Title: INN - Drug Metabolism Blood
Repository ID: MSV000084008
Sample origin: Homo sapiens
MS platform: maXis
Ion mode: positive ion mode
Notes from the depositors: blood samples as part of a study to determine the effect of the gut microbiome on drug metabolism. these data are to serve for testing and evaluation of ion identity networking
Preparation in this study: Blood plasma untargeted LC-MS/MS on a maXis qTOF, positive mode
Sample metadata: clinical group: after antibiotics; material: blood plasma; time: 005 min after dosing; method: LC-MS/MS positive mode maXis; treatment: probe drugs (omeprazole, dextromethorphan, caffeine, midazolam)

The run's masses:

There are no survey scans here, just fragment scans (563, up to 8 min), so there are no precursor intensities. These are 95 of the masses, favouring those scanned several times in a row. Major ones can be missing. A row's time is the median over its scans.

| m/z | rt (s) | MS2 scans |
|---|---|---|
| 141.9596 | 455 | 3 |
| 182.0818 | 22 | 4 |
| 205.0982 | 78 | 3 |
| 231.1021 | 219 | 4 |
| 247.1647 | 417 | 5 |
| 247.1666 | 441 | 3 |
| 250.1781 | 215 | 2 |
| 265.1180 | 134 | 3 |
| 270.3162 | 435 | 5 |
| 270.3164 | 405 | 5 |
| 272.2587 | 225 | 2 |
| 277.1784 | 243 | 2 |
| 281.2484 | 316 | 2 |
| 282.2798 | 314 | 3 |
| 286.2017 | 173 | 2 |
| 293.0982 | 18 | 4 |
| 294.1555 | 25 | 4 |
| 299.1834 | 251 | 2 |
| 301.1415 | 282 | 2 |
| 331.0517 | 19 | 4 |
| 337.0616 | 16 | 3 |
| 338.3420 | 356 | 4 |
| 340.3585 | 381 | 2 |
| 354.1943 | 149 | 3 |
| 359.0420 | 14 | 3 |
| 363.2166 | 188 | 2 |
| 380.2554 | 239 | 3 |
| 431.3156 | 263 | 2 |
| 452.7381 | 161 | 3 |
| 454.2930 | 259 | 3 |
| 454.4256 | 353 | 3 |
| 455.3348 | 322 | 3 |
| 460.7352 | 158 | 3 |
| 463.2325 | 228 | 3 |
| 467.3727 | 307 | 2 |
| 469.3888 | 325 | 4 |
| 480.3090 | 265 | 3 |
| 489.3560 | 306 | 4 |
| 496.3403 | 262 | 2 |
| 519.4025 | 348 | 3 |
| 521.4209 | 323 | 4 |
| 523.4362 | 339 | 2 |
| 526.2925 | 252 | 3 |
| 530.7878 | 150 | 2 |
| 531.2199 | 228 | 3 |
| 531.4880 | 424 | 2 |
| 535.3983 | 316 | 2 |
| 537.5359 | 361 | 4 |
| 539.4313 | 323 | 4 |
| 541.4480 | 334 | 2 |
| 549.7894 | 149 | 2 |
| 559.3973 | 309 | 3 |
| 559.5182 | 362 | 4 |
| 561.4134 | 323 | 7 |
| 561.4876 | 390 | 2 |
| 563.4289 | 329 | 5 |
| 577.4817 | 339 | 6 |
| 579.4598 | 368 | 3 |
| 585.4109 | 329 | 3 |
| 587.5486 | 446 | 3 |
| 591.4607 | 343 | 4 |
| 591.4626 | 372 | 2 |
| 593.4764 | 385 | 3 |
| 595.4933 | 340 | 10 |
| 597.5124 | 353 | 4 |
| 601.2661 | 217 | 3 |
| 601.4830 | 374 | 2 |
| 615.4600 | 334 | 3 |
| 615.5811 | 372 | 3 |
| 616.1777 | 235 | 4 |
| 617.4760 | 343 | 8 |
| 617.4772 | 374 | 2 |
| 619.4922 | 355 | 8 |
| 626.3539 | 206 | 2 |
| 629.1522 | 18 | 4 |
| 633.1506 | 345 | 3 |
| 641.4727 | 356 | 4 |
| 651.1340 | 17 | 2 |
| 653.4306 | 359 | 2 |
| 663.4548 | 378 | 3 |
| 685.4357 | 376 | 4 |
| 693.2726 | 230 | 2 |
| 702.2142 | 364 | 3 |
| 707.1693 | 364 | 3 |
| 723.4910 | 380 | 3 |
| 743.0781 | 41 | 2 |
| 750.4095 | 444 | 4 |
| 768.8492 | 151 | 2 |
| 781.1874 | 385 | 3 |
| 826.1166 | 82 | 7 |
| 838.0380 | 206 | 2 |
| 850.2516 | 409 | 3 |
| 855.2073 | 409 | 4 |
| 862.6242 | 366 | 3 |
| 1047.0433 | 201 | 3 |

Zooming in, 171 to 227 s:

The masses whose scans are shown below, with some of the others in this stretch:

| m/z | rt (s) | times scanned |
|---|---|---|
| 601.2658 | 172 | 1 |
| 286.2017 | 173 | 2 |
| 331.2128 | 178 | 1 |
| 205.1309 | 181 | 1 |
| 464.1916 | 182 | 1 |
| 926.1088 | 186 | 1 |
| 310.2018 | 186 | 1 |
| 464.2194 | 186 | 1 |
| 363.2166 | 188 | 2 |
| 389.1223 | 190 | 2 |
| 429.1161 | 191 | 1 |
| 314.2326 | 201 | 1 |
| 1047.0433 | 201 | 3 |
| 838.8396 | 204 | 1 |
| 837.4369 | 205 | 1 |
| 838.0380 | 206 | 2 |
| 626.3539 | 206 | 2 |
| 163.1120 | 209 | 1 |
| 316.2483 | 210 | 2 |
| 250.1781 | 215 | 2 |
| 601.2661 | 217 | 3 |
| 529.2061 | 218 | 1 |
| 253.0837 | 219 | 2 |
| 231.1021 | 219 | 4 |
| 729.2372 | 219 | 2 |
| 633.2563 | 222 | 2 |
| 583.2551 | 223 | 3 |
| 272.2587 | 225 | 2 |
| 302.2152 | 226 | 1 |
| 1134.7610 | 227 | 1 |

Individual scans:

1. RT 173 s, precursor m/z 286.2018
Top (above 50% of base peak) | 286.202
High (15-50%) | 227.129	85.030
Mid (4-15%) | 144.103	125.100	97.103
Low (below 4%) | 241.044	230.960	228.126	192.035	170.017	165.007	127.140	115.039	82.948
Lipid: CAR 8:1 (C15H27NO4, [M+H]+).
Fragment ions: m/z 286.202 precursor; m/z 228.126 C11H18NO4+; m/z 227.129 C12H19O4+; m/z 144.103 C7H14NO2+; m/z 115.039 C5H7O3+; m/z 85.030 C4H5O2+

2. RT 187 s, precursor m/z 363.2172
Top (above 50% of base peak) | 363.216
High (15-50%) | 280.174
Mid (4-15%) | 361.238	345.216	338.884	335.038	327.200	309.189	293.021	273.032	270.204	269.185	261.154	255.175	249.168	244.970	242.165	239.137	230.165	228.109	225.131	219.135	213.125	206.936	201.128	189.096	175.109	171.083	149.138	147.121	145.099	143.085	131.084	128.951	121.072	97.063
Ion formula C21H31O5+; adduct and structure open. This scan alone may not settle the call.

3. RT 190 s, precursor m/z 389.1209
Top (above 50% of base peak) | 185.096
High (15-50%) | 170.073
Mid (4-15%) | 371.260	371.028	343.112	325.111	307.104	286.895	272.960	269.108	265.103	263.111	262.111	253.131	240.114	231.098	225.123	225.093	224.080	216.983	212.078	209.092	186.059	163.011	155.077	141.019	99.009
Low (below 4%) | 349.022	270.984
Ion C20H21O8+, likely [M+H-H2O]+ of C20H22O9; structure open. This scan alone may not settle the call. Confidence 0.70.
Structure candidates, most likely first: 31% Naproxen Glucuronide, COc1ccc2cc(C(C)C(=O)OC3OC(C(=O)O)C(O)C(O)C3O)ccc2c1 as [M+H-H2O]+; 4% COc1ccc2cc(C(C)C(=O)OCC(O)C3OC(=O)C(O)=C3O)ccc2c1 as [M+H]+; 65% other
Fragment ions: m/z 225.093 C15H13O2+; m/z 185.096 C13H13O+; m/z 141.019 C6H5O4+; m/z 99.009 C4H3O3+

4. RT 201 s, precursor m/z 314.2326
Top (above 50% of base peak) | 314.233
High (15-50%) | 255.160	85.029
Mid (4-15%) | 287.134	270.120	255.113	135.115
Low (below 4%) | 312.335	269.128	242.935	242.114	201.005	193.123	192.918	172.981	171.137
Ion formula C17H32NO4+; adduct and structure open. Confidence 0.96.
Fragment ions: m/z 314.233 precursor; m/z 255.160 C14H23O4+; m/z 171.137 C10H19O2+; m/z 85.029 C4H5O2+

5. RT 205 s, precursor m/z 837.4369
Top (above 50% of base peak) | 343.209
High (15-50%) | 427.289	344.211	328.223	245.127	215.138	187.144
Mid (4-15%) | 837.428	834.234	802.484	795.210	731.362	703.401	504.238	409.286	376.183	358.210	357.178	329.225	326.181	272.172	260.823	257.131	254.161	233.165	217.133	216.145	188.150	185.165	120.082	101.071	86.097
By mass alone: 101.071 C4H9N2O+, 86.097 C5H12N+. No confident formula. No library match.

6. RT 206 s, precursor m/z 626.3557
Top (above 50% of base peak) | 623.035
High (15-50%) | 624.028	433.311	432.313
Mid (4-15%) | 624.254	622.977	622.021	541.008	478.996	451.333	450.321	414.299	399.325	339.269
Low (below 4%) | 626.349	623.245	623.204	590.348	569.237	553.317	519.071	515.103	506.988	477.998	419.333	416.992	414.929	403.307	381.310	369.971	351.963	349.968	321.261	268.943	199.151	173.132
Best ion formula, uncertain: C32H52NO11+. Some main peaks are unassigned, so the spectrum may be mixed.

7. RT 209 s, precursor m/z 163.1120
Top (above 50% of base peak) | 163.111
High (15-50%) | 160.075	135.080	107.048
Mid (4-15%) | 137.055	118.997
Ion C11H15O+, likely [M+H]+ of C11H14O; structure open. Confidence 0.88.
Structure candidates for C11H14O [M+H]+, most likely first: 7% 1-ethoxy-3-prop-1-en-2-ylbenzene, C=C(C)c1cccc(OCC)c1; 6% 4-(2-methylbut-3-enyl)phenol, C=CC(C)Cc1ccc(O)cc1; 3% 1-ethoxy-4-prop-2-enylbenzene, C=CCc1ccc(OCC)cc1; 3% CCc1cc2c(cc1O)CCC2 (in silico); 81% other
Fragment ions: m/z 163.111 precursor; m/z 135.080 C9H11O+; m/z 107.048 C7H7O+

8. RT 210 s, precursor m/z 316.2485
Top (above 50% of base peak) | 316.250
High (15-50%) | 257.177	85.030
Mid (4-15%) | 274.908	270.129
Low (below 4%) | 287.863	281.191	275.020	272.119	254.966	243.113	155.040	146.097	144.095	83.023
Best ion formula, uncertain: C17H34NO4+. Confidence 0.57. Likely class: Fatty Acyls.
Fragment ions: m/z 316.250 precursor; m/z 257.177 C14H25O4+; m/z 146.097 C10H12N+; m/z 85.030 C4H5O2+

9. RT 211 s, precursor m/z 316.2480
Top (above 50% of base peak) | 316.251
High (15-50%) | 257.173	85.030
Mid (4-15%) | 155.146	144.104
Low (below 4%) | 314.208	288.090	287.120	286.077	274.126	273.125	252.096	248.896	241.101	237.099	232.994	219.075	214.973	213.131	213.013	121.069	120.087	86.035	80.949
Level 3: CAR 10:0 | C17H33NO4 | [M+H]+.
Fragment ions: m/z 316.251 precursor; m/z 257.173 C14H25O4+; m/z 144.104 C7H14NO2+; m/z 85.030 C4H5O2+

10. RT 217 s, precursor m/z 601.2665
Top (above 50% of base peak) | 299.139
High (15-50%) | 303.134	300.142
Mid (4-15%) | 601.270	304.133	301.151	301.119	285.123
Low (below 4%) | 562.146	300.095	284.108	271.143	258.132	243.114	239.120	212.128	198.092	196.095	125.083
Ion formula C33H37N4O7+; adduct and structure open. Confidence 0.95.
Fragment ions: m/z 601.270 precursor; m/z 304.133 C20H18NO2+; m/z 303.134 C16H19N2O4+; m/z 299.139 C17H19N2O3+

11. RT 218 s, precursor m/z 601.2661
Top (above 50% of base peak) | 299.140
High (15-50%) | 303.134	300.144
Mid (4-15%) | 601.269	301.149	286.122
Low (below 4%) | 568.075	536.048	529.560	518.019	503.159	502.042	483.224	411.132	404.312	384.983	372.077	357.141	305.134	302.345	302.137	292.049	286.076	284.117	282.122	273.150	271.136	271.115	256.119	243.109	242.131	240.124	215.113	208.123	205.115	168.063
Ion formula C33H37N4O7+; adduct and structure open. Confidence 0.95. Likely class: Tetrapyrroles and derivatives.
Fragment ions: m/z 601.269 precursor; m/z 303.134 C16H19N2O4+; m/z 299.140 C17H19N2O3+; m/z 286.122 C20H16NO+

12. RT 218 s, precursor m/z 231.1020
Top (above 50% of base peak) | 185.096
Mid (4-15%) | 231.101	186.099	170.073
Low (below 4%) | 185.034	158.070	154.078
Ion C14H15O3+, likely [M+H]+ of C14H14O3; structure open. Confidence 1.00. Likely class: Naphthalenes.
Fragment ions: m/z 231.101 precursor; m/z 185.096 C13H13O+

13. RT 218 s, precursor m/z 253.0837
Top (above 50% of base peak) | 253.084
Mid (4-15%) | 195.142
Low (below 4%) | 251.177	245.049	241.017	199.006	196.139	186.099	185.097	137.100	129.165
Appears at about the same time as scan 12, and the two masses fit one molecule, C14H14O3, as [M+H]+ there and [M+Na]+ here. That would make the ion C14H14NaO3+.

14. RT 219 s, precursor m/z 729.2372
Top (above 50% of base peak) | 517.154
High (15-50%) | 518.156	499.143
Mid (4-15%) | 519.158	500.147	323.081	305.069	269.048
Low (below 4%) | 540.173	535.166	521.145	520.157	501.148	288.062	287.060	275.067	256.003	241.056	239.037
Formula candidates: C34H42NaO16+ 0.18. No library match.

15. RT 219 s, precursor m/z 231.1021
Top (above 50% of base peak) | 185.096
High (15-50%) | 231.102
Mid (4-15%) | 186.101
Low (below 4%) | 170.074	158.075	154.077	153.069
Ion C14H15O3+, likely [M+H]+ of C14H14O3; structure open. Confidence 1.00. Likely class: Naphthalenes.
Fragment ions: m/z 231.102 precursor; m/z 185.096 C13H13O+

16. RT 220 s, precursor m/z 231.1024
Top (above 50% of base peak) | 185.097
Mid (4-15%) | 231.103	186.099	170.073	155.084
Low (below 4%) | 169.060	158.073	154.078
Ion C14H15O3+, likely [M+H]+ of C14H14O3; structure open. Confidence 0.97. Likely class: Naphthalenes.
Fragment ions: m/z 231.103 precursor; m/z 185.097 C13H13O+; m/z 155.084 C12H11+

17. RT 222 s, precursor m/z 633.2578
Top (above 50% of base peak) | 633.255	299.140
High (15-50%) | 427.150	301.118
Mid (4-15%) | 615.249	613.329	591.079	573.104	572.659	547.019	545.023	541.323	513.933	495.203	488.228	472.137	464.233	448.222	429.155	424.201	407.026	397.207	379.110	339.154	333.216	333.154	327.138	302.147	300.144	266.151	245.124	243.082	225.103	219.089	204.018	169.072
Best ion formula, uncertain: C33H37N4O9+. This spectrum alone may not be enough to confirm it. Confidence 0.59.
Fragment ions: m/z 633.255 precursor; m/z 615.249 C33H35N4O8+; m/z 397.207 C18H29N4O6+; m/z 301.118 C16H17N2O4+; m/z 266.151 C13H20N3O3+; m/z 245.124 C9H17N4O4+; m/z 225.103 C14H13N2O+

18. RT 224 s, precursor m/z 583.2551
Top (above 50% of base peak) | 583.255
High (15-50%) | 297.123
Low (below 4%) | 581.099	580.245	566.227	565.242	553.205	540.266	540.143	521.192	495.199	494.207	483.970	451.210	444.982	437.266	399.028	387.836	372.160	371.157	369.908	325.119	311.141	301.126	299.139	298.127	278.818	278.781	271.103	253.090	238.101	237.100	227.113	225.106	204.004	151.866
Ion C33H35N4O6+, likely [M+H]+ of C33H34N4O6; structure open. Confidence 0.79.
Fragment ions: m/z 583.255 precursor; m/z 565.242 C33H33N4O5+; m/z 553.205 C31H29N4O6+; m/z 495.199 C29H27N4O4+; m/z 494.207 C30H28N3O4+; m/z 437.266 C29H33N4+; m/z 299.139 C17H19N2O3+; m/z 271.103 C10H15N4O5+; m/z 238.101 C7H16N3O6+; m/z 227.113 C9H15N4O3+; m/z 225.106 C7H17N2O6+

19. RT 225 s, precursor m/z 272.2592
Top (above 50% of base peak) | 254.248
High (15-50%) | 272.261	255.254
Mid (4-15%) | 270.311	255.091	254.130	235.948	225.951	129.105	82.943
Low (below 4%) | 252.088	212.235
Ion formula C16H34NO2+; adduct and structure open. Confidence 0.97.
Structure candidates for C16H33NO2 [M+H]+, most likely first: 17% 3-dehydrohexadecasphinganine, CCCCCCCCCCCCCC(=O)C(N)CO; 83% other
Fragment ions: m/z 272.261 precursor; m/z 254.248 C16H32NO+

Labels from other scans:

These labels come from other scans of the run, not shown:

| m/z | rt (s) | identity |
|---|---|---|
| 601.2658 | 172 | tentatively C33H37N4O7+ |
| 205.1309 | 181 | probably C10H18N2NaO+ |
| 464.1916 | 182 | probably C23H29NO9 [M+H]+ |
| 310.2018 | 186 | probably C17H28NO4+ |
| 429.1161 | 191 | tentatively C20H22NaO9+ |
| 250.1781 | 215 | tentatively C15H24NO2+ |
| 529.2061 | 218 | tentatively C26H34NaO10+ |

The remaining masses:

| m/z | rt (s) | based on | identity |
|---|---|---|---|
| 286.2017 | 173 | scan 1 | CAR 8:1, C15H27NO4 [M+H]+ |
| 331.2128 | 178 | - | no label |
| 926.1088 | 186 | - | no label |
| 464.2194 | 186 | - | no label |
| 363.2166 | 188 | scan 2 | probably C21H31O5+ |
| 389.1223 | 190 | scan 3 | probably C20H22O9 [M+H-H2O]+ |
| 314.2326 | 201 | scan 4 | C17H32NO4+ |
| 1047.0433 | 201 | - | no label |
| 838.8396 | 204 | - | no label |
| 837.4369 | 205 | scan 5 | no label |
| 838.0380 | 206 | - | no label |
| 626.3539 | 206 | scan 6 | tentatively C32H52NO11+ (the spectrum may be mixed) |
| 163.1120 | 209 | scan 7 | probably C11H14O [M+H]+ |
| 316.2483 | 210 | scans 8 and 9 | CAR 10:0, C17H33NO4 [M+H]+ |
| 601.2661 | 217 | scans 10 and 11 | C33H37N4O7+ |
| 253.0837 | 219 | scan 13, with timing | probably [M+Na]+ of the molecule that gives 231.1021 (C14H14O3) |
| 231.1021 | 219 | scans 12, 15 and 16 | probably C14H14O3 [M+H]+ |
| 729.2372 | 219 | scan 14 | no label |
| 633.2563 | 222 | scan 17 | tentatively C33H37N4O9+ |
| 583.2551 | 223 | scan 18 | probably C33H34N4O6 [M+H]+ |
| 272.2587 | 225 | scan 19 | C16H34NO2+ |
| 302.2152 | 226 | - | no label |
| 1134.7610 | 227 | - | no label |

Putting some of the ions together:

- At 219 s, 2 masses probably come from one molecule, C14H14O3: 231.1021 [M+H]+ and 253.0837 [M+Na]+.